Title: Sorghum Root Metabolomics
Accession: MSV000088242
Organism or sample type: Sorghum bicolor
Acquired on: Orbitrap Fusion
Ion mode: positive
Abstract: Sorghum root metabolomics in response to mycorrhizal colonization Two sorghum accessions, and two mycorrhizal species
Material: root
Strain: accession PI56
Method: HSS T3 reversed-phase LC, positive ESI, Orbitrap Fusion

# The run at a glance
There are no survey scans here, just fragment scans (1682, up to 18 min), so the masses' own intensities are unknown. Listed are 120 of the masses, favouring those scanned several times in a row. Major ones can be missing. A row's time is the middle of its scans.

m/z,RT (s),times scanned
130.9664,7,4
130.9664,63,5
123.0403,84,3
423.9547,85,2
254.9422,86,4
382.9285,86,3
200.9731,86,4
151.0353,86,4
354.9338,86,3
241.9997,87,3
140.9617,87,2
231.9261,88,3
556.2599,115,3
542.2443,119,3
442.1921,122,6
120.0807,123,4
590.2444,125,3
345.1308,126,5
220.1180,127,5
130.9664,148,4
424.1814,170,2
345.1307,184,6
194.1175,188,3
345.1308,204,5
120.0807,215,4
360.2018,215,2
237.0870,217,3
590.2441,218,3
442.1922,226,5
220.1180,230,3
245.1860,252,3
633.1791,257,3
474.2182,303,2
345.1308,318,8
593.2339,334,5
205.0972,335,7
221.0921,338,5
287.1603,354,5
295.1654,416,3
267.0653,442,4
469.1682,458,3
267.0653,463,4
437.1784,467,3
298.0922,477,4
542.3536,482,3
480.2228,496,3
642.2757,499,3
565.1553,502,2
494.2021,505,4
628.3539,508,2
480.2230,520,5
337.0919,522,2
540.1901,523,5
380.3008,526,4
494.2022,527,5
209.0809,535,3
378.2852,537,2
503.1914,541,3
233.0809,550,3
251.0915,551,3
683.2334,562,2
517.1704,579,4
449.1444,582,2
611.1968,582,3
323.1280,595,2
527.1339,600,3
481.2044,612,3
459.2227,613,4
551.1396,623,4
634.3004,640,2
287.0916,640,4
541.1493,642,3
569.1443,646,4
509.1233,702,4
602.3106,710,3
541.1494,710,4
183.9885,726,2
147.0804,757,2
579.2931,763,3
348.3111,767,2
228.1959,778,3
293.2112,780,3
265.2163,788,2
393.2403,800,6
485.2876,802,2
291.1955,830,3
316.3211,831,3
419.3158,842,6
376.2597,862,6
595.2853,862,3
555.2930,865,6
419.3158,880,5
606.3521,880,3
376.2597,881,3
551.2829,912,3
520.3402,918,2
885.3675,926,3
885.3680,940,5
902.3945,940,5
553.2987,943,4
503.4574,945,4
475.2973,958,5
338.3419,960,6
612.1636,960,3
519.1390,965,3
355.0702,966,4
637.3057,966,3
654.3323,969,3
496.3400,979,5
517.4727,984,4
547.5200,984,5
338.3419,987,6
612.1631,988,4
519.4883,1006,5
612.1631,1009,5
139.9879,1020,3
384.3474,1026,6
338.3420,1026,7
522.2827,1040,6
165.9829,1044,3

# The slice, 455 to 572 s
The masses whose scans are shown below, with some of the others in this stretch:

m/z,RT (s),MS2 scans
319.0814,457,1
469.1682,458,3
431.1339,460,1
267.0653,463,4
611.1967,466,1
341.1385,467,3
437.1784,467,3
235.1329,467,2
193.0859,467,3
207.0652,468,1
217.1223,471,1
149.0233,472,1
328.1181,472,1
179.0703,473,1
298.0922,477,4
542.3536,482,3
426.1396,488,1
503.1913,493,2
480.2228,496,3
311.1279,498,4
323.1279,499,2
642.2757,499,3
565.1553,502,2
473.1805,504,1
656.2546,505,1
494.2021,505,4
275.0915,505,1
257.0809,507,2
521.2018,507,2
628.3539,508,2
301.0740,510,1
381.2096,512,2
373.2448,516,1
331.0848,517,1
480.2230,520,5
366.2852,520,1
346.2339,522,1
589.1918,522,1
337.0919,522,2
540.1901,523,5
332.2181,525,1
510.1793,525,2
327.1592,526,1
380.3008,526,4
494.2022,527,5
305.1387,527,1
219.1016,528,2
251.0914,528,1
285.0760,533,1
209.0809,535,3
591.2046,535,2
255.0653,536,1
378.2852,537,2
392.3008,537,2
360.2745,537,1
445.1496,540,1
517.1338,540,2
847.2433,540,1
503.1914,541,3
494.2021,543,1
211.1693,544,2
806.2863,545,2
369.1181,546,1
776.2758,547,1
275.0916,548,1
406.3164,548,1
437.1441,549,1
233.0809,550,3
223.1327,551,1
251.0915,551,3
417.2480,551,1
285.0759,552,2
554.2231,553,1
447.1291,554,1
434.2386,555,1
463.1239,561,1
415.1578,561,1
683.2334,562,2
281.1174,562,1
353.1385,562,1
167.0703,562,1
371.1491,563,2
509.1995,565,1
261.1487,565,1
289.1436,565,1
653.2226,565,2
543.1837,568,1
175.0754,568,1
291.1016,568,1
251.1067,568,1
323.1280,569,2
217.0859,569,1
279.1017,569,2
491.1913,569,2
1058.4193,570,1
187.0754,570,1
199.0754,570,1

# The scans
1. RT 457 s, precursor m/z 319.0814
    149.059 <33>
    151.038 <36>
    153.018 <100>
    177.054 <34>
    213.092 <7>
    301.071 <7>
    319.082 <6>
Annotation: Likely formula C16H14O7 ([M+H]+, ion C16H15O7+). (p = 0.97).
Fragment ions: 319.082: precursor | 177.054: C10H9O3+ (C6H6O4 lost) | 153.018: C7H5O4+ (C9H10O3 lost) | 151.038: C8H7O3+ (C8H8O4 lost) | 149.059: C9H9O2+ (C7H6O5 lost)

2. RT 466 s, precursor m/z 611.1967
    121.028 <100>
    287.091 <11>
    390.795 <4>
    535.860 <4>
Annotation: Composition C28H35O15+; not identified further. (p = 0.96).
Fragment ions: 121.028: C7H5O2+

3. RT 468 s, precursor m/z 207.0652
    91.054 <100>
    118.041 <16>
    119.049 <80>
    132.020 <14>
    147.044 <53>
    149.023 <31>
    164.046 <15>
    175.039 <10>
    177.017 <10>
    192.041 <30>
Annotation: Neutral formula C11H12O5 ([M+H-H2O]+); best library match Sinapic acid, SMILES COc1cc(C=CC(=O)O)cc(OC)c1O. (Phenylpropanoids and polyketides / Cinnamic acids and derivatives).
Fragment ions: 192.041: C10H8O4+• | 177.017: C9H5O4+ (C2H6 lost) | 175.039: C10H7O3+ (CH4O lost) | 164.046: C9H8O3+• | 149.023: C8H5O3+ (C3H6O lost) | 147.044: C9H7O2+ coumaroyl acylium | 119.049: C8H7O+ (C3H4O3 lost) | 118.041: C8H6O+• | 91.054: C7H7+ benzyl/tropylium

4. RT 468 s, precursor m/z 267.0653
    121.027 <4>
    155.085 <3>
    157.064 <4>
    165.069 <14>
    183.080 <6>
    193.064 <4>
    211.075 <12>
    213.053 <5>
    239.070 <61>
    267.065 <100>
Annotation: Composition C16H11O4+; not identified further. (p = 1.00).
Fragment ions: 267.065: precursor | 239.070: C15H11O3+ (CO lost) | 213.053: C13H9O3+ (C3H2O lost) | 211.075: C14H11O2+ (C2O2 lost) | 193.064: C14H9O+ (C2H2O3 lost) | 183.080: C13H11O+ (C3O3 lost) | 165.069: C13H9+ (C3H2O4 lost) | 121.027: C7H5O2+ (C9H6O2 lost)

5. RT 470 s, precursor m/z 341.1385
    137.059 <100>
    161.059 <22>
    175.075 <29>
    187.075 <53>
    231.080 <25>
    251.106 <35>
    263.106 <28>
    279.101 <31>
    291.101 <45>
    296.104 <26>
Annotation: Composition C20H21O5+; not identified further. (p = 1.00).
Fragment ions: 291.101: C19H15O3+ | 279.101: C18H15O3+ (C2H6O2 lost) | 263.106: C18H15O2+ (C2H6O3 lost) | 251.106: C17H15O2+ (C3H6O3 lost) | 231.080: C17H11O+ | 187.075: C12H11O2+ (C8H10O3 lost) | 175.075: C11H11O2+ (C9H10O3 lost) | 161.059: C10H9O2+ (C10H12O3 lost) | 137.059: C8H9O2+

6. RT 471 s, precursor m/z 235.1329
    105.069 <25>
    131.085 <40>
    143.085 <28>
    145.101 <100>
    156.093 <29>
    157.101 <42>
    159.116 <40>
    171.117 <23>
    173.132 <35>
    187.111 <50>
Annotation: Likely formula C14H18O3 ([M+H]+, ion C14H19O3+). (p = 0.76).
Candidates for C14H18O3 [M+H]+, with the chance of each: Pterosin G, Cc1cc2c(c(C)c1CCO)C(=O)C(CO)C2 (0.11) | CC1=CC2CC(C)(C)C(O)C2C2=C1COC2=O (0.04) | other (0.85)
Fragment ions: 187.111: C13H15O+ (CH4O2 lost) | 173.132: C13H17+ (CH2O3 lost) | 171.117: C13H15+ (CH2O2 + H2O lost) | 159.116: C12H15+ (C2H4O3 lost) | 157.101: C12H13+ (C2H6O3 lost) | 156.093: C12H12+• | 145.101: C11H13+ (C3H6O3 lost) | 143.085: C11H11+ (C3H8O3 lost) | 131.085: C10H11+ (C4H8O3 lost) | 105.069: C8H9+ (C6H10O3 lost)

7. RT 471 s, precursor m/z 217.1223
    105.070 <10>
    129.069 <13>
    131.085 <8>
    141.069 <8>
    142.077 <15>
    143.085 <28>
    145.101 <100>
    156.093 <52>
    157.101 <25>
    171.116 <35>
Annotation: Comes out with scan 6, and together they fit one molecule, C14H18O3, as [M+H]+ there and [M+H-H2O]+ here. That would make the ion C14H17O2+.
Fragment ions: 171.116: C13H15+ (CH2O2 lost) | 157.101: C12H13+ (C2H4O2 lost) | 156.093: C12H12+• | 145.101: C11H13+ (C3H4O2 lost) | 143.085: C11H11+ (C3H6O2 lost) | 142.077: C11H10+• | 141.069: C11H9+ (C3H8O2 lost) | 131.085: C10H11+ (C4H6O2 lost) | 129.069: C10H9+ (C4H8O2 lost) | 105.070: C8H9+ (C6H8O2 lost)

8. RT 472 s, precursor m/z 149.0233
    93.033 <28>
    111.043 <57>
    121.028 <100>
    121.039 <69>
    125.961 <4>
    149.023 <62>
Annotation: Composition C8H5O3+; not identified further. (p = 1.00).
Fragment ions: 149.023: precursor | 121.028: C7H5O2+ (CO lost) | 93.033: C6H5O+ (C2O2 lost)

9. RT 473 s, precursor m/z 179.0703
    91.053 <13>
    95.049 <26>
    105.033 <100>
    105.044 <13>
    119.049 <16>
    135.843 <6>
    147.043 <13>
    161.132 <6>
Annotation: Composition C10H11O3+; not identified further. (p = 1.00).
Fragment ions: 147.043: C9H7O2+ (CH4O lost) | 119.049: C8H7O+ (C2H4O2 lost) | 105.033: C7H5O+ (C3H6O2 lost) | 95.049: C6H7O+ (C4H4O2 lost) | 91.053: C7H7+ (C3H4O3 lost)

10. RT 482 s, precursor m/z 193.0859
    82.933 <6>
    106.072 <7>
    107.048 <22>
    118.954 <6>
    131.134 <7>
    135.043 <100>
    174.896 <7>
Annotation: Composition C11H13O3+; not identified further. (p = 1.00).
Candidates for C11H12O3 [M+H]+, with the chance of each: Piperonyl acetone, CC(=O)CCc1ccc2c(c1)OCO2 (0.22) | other (0.78)
Fragment ions: 135.043: C8H7O2+ (C3H6O lost) | 107.048: C7H7O+ (C4H6O2 lost)

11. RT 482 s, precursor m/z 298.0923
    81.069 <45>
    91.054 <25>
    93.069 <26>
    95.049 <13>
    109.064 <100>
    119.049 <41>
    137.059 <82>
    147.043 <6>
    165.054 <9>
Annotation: Composition C13H16NO7+; not identified further. (p = 0.99). Class: Carboxylic acids and derivatives.
Fragment ions: 165.054: C9H9O3+ (C4H7NO4 lost) | 147.043: C9H7O2+ (C4H9NO5 lost) | 137.059: C8H9O2+ (C5H7NO5 lost) | 119.049: C8H7O+ (C5H9NO6 lost) | 109.064: C7H9O+ (C6H7NO6 lost) | 95.049: C6H7O+ | 93.069: C7H9+ | 91.054: C7H7+ | 81.069: C6H9+

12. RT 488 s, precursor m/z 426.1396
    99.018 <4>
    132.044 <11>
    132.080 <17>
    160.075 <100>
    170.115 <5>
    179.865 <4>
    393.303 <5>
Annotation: Composition C19H24NO10+; not identified further. (p = 0.97).
Fragment ions: 160.075: C10H10NO+ | 132.080: C9H10N+ | 132.044: C8H6NO+

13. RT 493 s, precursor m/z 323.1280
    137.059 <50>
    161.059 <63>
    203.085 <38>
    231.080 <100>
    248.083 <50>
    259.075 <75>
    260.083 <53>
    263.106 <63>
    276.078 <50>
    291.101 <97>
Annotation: Composition C20H19O4+; not identified further. (p = 1.00).
Fragment ions: 291.101: C19H15O3+ (CH4O lost) | 276.078: C18H12O3+• | 263.106: C18H15O2+ (C2H4O2 lost) | 260.083: C18H12O2+• | 259.075: C18H11O2+ | 248.083: C17H12O2+• | 231.080: C17H11O+ (C3H8O3 lost) | 203.085: C16H11+ (C4H8O4 lost) | 161.059: C10H9O2+ (C10H10O2 lost) | 137.059: C8H9O2+ (C12H10O2 lost)

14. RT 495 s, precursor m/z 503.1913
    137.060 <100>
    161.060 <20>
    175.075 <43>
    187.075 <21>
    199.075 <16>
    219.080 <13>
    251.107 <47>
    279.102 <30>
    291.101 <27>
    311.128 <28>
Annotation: Composition C26H31O10+; not identified further. (p = 1.00).
Fragment ions: 219.080: C16H11O+ | 199.075: C13H11O2+ | 187.075: C12H11O2+ | 175.075: C11H11O2+ | 161.060: C10H9O2+ | 137.060: C8H9O2+

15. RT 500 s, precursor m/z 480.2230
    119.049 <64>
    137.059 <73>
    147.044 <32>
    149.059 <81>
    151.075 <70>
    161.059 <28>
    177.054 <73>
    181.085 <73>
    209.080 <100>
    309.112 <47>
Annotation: Ranked ion formulas (unconfirmed): C24H34NO9+, score 0.83. If right, neutral C24H30O9, [M+NH4]+. Under C24H34NO9+: peaks explained: 209.080 C11H13O4+, 181.085 C10H13O3+, 177.054 C10H9O3+, 161.059 C10H9O2+, 151.075 C9H11O2+, 149.059 C9H9O2+, 147.044 C9H7O2+, 137.059 C8H9O2+, 119.049 C8H7O+.

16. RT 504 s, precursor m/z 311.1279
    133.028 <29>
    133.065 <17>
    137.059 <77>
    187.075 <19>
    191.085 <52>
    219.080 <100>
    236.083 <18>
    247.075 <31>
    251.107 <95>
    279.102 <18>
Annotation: Composition C19H19O4+; not identified further. (p = 1.00).
Fragment ions: 251.107: C17H15O2+ (C2H4O2 lost) | 247.075: C17H11O2+ | 236.083: C16H12O2+• | 219.080: C16H11O+ (C3H8O3 lost) | 191.085: C15H11+ (C4H8O4 lost) | 187.075: C12H11O2+ (C7H8O2 lost) | 137.059: C8H9O2+ (C11H10O2 lost) | 133.065: C9H9O+ (C10H10O3 lost) | 133.028: C8H5O2+ (C11H14O2 lost)

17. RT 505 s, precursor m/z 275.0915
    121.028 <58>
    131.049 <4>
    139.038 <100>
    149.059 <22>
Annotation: [M+H]+, C15H14O5, C1(O)Cc2c(O)cc(O)cc2OC1c1ccc(O)cc1, Afzelechin [level 2]. Compound class: Flavonoids.
Fragment ions: 149.059: C9H9O2+ (C6H6O3 lost) | 139.038: C7H7O3+ (C8H8O2 lost) | 131.049: C9H7O+ (C6H8O4 lost) | 121.028: C7H5O2+ (C8H10O3 lost)

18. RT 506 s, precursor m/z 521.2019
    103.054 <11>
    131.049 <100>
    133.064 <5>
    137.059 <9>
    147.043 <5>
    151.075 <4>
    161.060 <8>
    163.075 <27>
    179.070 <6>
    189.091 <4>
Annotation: Composition C26H33O11+; not identified further. (p = 1.00).
Fragment ions: 189.091: C12H13O2+ | 179.070: C10H11O3+ | 163.075: C10H11O2+ | 161.060: C10H9O2+ | 151.075: C9H11O2+ | 147.043: C9H7O2+ | 137.059: C8H9O2+ | 133.064: C9H9O+ | 131.049: C9H7O+ | 103.054: C8H7+

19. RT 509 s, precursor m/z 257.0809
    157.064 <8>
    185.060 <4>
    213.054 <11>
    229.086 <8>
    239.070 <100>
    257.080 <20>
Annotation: Composition C15H13O4+; not identified further. (p = 1.00).
Fragment ions: 257.080: precursor | 239.070: C15H11O3+ (H2O lost) | 229.086: C14H13O3+ (CO lost) | 213.054: C13H9O3+ (C2H4O lost) | 185.060: C12H9O2+ (C3H4O2 lost) | 157.064: C11H9O+ (C4H4O3 lost)

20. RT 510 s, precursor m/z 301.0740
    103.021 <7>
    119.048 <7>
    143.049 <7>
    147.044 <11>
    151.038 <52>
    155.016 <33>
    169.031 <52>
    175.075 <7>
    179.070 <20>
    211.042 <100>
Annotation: Composition C13H17O6S+; not identified further. (p = 0.99).
Fragment ions: 211.042: C10H11O3S+ (C3H6O3 lost) | 179.070: C10H11O3+ (C3H6O3S lost) | 175.075: C11H11O2+ (C2H6O4S lost) | 169.031: C8H9O2S+ (C5H8O4 lost) | 155.016: C7H7O2S+ (C6H10O4 lost) | 151.038: C8H7O3+ (C5H10O3S lost) | 147.044: C9H7O2+ (C4H10O4S lost) | 143.049: C10H7O+ | 119.048: C8H7O+ (C5H10O5S lost) | 103.021: C4H7OS+ (C9H10O5 lost)

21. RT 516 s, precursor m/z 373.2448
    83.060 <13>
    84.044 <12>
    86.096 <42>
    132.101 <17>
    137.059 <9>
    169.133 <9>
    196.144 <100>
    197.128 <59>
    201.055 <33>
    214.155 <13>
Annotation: Likely formula C17H32N4O5 ([M+H]+, ion C17H33N4O5+). (p = 0.97).
Fragment ions: 214.155: C10H20N3O2+ (C7H13NO3 lost) | 201.055: C12H9O3+ | 197.128: C10H17N2O2+ (C7H16N2O3 lost) | 196.144: C10H18N3O+ (C7H15NO4 lost) | 169.133: C9H17N2O+ | 137.059: C8H9O2+ | 132.101: C6H14NO2+ | 86.096: C5H12N+ | 84.044: C4H6NO+ | 83.060: C4H7N2+

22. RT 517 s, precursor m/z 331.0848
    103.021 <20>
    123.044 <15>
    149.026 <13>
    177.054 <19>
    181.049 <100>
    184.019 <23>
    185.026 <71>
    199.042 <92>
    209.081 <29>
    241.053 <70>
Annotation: Likely formula C14H18O7S ([M+H]+, ion C14H19O7S+). (p = 0.97). Class: Organooxygen compounds.
Candidates for C14H18O7S [M+H]+, with the chance of each: COc1cc(C(=O)CCSCC(O)C(=O)O)cc(OC)c1O (in silico) (0.15) | other (0.85)
Fragment ions: 241.053: C11H13O4S+ (C3H6O3 lost) | 209.081: C11H13O4+ (C3H6O3S lost) | 199.042: C9H11O3S+ (C5H8O4 lost) | 185.026: C8H9O3S+ (C6H10O4 lost) | 184.019: C8H8O3S+• | 181.049: C9H9O4+ (C5H10O3S lost) | 177.054: C10H9O3+ (C4H10O4S lost) | 149.026: C5H9O3S+ (C9H10O4 lost) | 123.044: C7H7O2+ | 103.021: C4H7OS+

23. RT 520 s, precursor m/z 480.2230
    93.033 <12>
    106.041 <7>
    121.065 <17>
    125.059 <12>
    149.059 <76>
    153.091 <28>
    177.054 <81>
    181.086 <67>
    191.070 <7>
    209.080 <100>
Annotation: Likely formula C24H30O9 ([M+NH4]+, ion C24H34NO9+). (p = 0.97).
Fragment ions: 209.080: C11H13O4+ | 191.070: C11H11O3+ | 181.086: C10H13O3+ | 177.054: C10H9O3+ | 153.091: C9H13O2+ | 149.059: C9H9O2+ | 125.059: C7H9O2+ | 121.065: C8H9O+ | 93.033: C6H5O+

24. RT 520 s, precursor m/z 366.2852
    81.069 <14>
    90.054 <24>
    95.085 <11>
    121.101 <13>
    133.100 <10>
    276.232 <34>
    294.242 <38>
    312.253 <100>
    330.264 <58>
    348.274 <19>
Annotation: Likely formula C18H39NO6 ([M+H]+, ion C18H40NO6+). (p = 0.95).
Fragment ions: 348.274: C18H38NO5+ (H2O lost) | 312.253: C18H34NO3+ (3 H2O lost) | 294.242: C18H32NO2+ | 276.232: C18H30NO+ | 133.100: C10H13+ | 121.101: C9H13+ | 95.085: C7H11+ | 90.054: C3H8NO2+ | 81.069: C6H9+

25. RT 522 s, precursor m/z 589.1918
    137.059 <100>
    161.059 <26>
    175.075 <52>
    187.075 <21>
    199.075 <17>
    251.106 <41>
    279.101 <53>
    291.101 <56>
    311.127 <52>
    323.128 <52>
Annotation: Composition C29H33O13+; not identified further. (p = 0.99).
Fragment ions: 291.101: C19H15O3+ | 279.101: C18H15O3+ | 251.106: C17H15O2+ | 199.075: C13H11O2+ | 187.075: C12H11O2+ | 175.075: C11H11O2+ | 161.059: C10H9O2+ | 137.059: C8H9O2+

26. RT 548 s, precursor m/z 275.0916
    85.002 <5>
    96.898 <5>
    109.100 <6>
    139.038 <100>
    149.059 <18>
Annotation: Tentatively Afzelechin, Oc1ccc(C2Oc3cc(O)cc(O)c3CC2O)cc1 or a related isomer (C15H14O5, [M+H]+). (p = 0.52).
Candidates for C15H14O5 [M+H]+, with the chance of each: Afzelechin, Oc1ccc(C2Oc3cc(O)cc(O)c3CC2O)cc1 (0.47) | Oritin, Oc1ccc(C2Oc3c(ccc(O)c3O)CC2O)cc1 (0.03) | other (0.50)
Fragment ions: 149.059: C9H9O2+ (C6H6O3 lost) | 139.038: C7H7O3+ (C8H8O2 lost)

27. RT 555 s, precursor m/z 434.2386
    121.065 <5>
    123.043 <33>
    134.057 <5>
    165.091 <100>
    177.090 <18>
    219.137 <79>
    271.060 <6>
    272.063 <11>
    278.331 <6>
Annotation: Fragments with one fitting formula: 165.091 C10H13O2+, 123.043 C7H7O2+, 121.065 C8H9O+.

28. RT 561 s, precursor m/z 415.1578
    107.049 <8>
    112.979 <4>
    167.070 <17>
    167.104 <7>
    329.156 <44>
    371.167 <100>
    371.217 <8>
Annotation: Likely formula C17H28O10 ([M+Na]+, ion C17H28NaO10+). (p = 0.97).
Fragment ions: 371.167: C16H28NaO8+ (CO2 lost) | 329.156: C14H26NaO7+ (C3H2O3 lost) | 167.104: C8H16NaO2+ | 167.070: C9H11O3+ | 107.049: C7H7O+

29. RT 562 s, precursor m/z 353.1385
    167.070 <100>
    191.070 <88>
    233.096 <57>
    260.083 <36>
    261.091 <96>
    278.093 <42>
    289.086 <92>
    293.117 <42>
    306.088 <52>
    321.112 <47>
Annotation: Composition C21H21O5+; not identified further. (p = 1.00).
Fragment ions: 306.088: C19H14O4+• | 293.117: C19H17O3+ (C2H4O2 lost) | 289.086: C19H13O3+ | 278.093: C18H14O3+• | 261.091: C18H13O2+ (C3H8O3 lost) | 260.083: C18H12O2+• | 233.096: C17H13O+ (C4H8O4 lost) | 191.070: C11H11O3+ (C10H10O2 lost) | 167.070: C9H11O3+ (C12H10O2 lost)

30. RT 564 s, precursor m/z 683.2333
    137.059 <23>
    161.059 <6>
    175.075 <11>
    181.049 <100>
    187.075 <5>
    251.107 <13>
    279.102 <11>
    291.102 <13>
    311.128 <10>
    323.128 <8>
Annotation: Composition C35H39O14+; not identified further. (p = 0.99).
Fragment ions: 187.075: C12H11O2+ | 181.049: C9H9O4+ | 175.075: C11H11O2+ | 161.059: C10H9O2+ | 137.059: C8H9O2+

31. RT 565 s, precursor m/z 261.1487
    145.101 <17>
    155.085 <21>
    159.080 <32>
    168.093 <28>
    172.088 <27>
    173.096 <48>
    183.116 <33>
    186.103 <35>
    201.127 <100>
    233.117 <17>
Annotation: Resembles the [M+H-H2O]+ spectrum of 3-(2,2-dimethyl(2H-3,4,5,6-tetrahydropyran-4-yl))-3-(4-methylphenyl)propanoic acid (Cc1ccc(C(CC(=O)O)C2CCOC(C)(C)C2)cc1, m/z 259.1693); the precursor differs by +O -CH2. That gives C16H21O3+. The scaffold is a hypothesis.
Fragment ions: 201.127: C14H17O+ (C2H4O2 lost) | 186.103: C13H14O+• | 183.116: C14H15+ (C2H6O3 lost) | 173.096: C12H13O+ (C4H8O2 lost) | 172.088: C12H12O+• | 159.080: C11H11O+ (C5H10O2 lost) | 155.085: C12H11+ (C4H10O3 lost) | 145.101: C11H13+ (C5H8O3 lost)

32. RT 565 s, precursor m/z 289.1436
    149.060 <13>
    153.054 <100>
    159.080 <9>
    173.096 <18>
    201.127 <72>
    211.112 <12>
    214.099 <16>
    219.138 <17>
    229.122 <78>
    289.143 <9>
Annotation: Composition C17H21O4+; not identified further. (p = 0.99).
Fragment ions: 289.143: precursor | 229.122: C15H17O2+ (C2H4O2 lost) | 219.138: C14H19O2+ (C3H2O2 lost) | 214.099: C14H14O2+• | 211.112: C15H15O+ (C2H6O3 lost) | 201.127: C14H17O+ (C3H4O3 lost) | 173.096: C12H13O+ (C5H8O3 lost) | 159.080: C11H11O+ (C6H10O3 lost) | 153.054: C8H9O3+ (C9H12O lost) | 149.060: C9H9O2+ (C8H12O2 lost)

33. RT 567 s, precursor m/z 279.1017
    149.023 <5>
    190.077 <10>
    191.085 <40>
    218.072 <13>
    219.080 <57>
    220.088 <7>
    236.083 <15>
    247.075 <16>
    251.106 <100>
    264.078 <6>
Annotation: Composition C18H15O3+; not identified further. (p = 1.00).
Fragment ions: 251.106: C17H15O2+ (CO lost) | 247.075: C17H11O2+ (CH4O lost) | 236.083: C16H12O2+• | 219.080: C16H11O+ (C2H4O2 lost) | 218.072: C16H10O+• | 191.085: C15H11+ (C3H4O3 lost) | 149.023: C8H5O3+ (C10H10 lost)

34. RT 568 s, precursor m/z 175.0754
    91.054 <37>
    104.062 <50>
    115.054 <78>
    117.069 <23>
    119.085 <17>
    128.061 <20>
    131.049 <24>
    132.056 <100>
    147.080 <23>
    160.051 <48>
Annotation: Composition C11H11O2+; not identified further. (p = 1.00).
Fragment ions: 160.051: C10H8O2+• | 147.080: C10H11O+ (CO lost) | 132.056: C9H8O+• | 131.049: C9H7O+ (C2H4O lost) | 128.061: C10H8+• | 119.085: C9H11+ (C2O2 lost) | 117.069: C9H9+ (C2H2O2 lost) | 115.054: C9H7+ (C2H4O2 lost) | 104.062: C8H8+• | 91.054: C7H7+ (C4H4O2 lost)

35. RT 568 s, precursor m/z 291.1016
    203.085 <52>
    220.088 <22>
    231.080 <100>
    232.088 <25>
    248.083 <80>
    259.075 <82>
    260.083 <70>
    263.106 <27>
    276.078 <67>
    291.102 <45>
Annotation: Composition C19H15O3+; not identified further. (p = 1.00).
Fragment ions: 291.102: precursor | 276.078: C18H12O3+• | 263.106: C18H15O2+ (CO lost) | 260.083: C18H12O2+• | 259.075: C18H11O2+ (CH4O lost) | 248.083: C17H12O2+• | 231.080: C17H11O+ (C2H4O2 lost) | 220.088: C16H12O+• | 203.085: C16H11+ (C3H4O3 lost)

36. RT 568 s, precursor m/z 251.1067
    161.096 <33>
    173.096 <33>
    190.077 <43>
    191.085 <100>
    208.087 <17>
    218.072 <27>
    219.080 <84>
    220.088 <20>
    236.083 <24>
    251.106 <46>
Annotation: Composition C17H15O2+; not identified further. (p = 1.00).
Fragment ions: 251.106: precursor | 236.083: C16H12O2+• | 220.088: C16H12O+• | 219.080: C16H11O+ (CH4O lost) | 218.072: C16H10O+• | 208.087: C15H12O+• | 191.085: C15H11+ (C2H4O2 lost) | 190.077: C15H10+•

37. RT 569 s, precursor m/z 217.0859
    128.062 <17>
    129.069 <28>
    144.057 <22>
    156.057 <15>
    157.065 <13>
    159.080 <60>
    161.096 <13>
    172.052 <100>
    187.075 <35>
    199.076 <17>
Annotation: Composition C13H13O3+; not identified further. Possibly formed in the source. (p = 1.00).
Fragment ions: 187.075: C12H11O2+ (CH2O lost) | 172.052: C11H8O2+• | 161.096: C11H13O+ (C2O2 lost) | 159.080: C11H11O+ (C2H2O2 lost) | 157.065: C11H9O+ (C2H4O2 lost) | 156.057: C11H8O+• | 144.057: C10H8O+• | 129.069: C10H9+ (C3H4O3 lost) | 128.062: C10H8+•

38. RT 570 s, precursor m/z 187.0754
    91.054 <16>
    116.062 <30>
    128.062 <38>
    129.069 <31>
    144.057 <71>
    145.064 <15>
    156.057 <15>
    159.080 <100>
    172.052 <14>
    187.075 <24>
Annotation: Composition C12H11O2+; not identified further. (p = 1.00).
Fragment ions: 187.075: precursor | 172.052: C11H8O2+• | 159.080: C11H11O+ (CO lost) | 156.057: C11H8O+• | 145.064: C10H9O+ (C2H2O lost) | 144.057: C10H8O+• | 129.069: C10H9+ (C2H2O2 lost) | 128.062: C10H8+• | 116.062: C9H8+• | 91.054: C7H7+ (C5H4O2 lost)

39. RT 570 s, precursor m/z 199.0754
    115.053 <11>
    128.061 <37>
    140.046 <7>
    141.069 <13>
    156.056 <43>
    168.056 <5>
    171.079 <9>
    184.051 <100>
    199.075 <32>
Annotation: Composition C13H11O2+; not identified further. (p = 1.00).
Fragment ions: 199.075: precursor | 184.051: C12H8O2+• | 171.079: C12H11O+ (CO lost) | 156.056: C11H8O+• | 141.069: C11H9+ (C2H2O2 lost) | 128.061: C10H8+• | 115.053: C9H7+ (C4H4O2 lost)

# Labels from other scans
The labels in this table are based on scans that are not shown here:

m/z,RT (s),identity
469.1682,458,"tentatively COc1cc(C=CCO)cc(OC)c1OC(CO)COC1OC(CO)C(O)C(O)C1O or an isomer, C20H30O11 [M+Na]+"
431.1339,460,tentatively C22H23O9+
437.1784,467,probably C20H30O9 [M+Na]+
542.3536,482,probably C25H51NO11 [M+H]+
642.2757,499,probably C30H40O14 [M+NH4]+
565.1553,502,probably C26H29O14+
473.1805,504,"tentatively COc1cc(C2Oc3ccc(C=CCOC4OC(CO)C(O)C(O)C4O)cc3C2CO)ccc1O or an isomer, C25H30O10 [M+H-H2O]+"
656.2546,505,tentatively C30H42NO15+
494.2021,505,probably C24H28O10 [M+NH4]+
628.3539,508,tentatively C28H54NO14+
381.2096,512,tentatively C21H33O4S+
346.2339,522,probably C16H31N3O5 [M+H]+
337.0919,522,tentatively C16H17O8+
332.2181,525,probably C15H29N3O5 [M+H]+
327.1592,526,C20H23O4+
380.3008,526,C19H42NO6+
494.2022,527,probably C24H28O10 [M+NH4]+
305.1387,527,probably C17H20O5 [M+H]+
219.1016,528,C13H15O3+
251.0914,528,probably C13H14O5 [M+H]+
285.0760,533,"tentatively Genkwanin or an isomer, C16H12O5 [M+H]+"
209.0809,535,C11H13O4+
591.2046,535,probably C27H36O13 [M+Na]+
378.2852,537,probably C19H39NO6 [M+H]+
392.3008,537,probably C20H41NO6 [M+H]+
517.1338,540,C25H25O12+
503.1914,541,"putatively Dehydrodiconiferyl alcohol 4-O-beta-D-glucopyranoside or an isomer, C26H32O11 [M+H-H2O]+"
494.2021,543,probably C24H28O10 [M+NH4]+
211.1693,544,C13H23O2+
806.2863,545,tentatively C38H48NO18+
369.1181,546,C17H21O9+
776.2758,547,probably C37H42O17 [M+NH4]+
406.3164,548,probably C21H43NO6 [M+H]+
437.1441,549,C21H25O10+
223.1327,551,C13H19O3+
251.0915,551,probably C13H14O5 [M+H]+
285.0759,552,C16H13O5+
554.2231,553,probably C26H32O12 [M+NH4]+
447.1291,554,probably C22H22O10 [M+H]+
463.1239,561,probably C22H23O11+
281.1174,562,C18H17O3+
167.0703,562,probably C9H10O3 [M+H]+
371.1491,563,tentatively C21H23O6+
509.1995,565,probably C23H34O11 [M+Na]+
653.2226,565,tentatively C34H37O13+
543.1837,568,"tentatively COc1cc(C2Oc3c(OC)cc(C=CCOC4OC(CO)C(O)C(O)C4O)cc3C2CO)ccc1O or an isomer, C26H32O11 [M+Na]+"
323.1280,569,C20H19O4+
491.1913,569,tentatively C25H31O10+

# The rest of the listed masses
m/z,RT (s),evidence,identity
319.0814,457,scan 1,probably C16H14O7 [M+H]+
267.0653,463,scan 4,C16H11O4+
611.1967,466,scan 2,C28H35O15+
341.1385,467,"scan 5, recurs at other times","C20H21O5+ (perhaps background, or a peak's tail)"
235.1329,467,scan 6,probably C14H18O3 [M+H]+
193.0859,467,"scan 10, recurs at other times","C11H13O3+ (perhaps background, or a peak's tail)"
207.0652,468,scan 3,"putatively Sinapic acid, C11H12O5 [M+H-H2O]+"
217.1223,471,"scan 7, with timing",probably [M+H-H2O]+ of the molecule that gives 235.1329 (C14H18O3)
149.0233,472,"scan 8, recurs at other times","C8H5O3+ (perhaps background, or a peak's tail)"
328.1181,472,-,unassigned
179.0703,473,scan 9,C10H11O3+
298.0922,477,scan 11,C13H16NO7+
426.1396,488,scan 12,C19H24NO10+
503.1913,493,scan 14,C26H31O10+
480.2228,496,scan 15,unassigned
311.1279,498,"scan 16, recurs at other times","C19H19O4+ (perhaps background, or a peak's tail)"
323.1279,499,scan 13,C20H19O4+
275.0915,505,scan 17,"putatively Afzelechin, C15H14O5 [M+H]+"
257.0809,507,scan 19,C15H13O4+
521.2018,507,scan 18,C26H33O11+
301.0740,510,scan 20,C13H17O6S+
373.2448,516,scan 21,probably C17H32N4O5 [M+H]+
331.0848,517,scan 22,probably C14H18O7S [M+H]+
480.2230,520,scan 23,probably C24H30O9 [M+NH4]+
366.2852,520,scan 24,probably C18H39NO6 [M+H]+
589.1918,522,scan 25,C29H33O13+
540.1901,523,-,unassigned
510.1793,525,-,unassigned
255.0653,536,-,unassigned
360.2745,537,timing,probably [M+H-H2O]+ of the molecule that gives 378.2852 (C19H39NO6)
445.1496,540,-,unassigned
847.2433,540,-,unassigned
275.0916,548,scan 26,"tentatively Afzelechin or an isomer, C15H14O5 [M+H]+"
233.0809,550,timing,probably [M+H-H2O]+ of the molecule that gives 251.0915 (C13H14O5)
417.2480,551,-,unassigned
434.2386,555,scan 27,unassigned
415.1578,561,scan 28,probably C17H28O10 [M+Na]+
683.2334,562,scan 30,C35H39O14+
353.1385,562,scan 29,C21H21O5+
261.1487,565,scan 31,C16H21O3+
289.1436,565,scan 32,C17H21O4+
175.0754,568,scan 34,C11H11O2+
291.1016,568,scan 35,C19H15O3+
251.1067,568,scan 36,C17H15O2+
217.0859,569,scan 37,C13H13O3+
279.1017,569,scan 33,C18H15O3+
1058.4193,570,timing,probably [2M+NH4]+ of the molecule that gives 543.1837 (C26H32O11)
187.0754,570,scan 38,C12H11O2+
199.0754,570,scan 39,C13H11O2+

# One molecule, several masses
- At 467 s, 2 masses probably come from one molecule, C14H18O3: 235.1329 [M+H]+ and 217.1223 [M+H-H2O]+.
- At 537 s, 2 masses probably come from one molecule, C19H39NO6: 378.2852 [M+H]+ and 360.2745 [M+H-H2O]+.
- At 551 s, 2 masses probably come from one molecule, C13H14O5: 251.0915 [M+H]+ and 233.0809 [M+H-H2O]+.
- At 568 s, 2 masses probably come from one molecule, tentatively COc1cc(C2Oc3c(OC)cc(C=CCOC4OC(CO)C(O)C(O)C4O)cc3C2CO)ccc1O or an isomer (C26H32O11): 543.1837 [M+Na]+ and 1058.4193 [2M+NH4]+.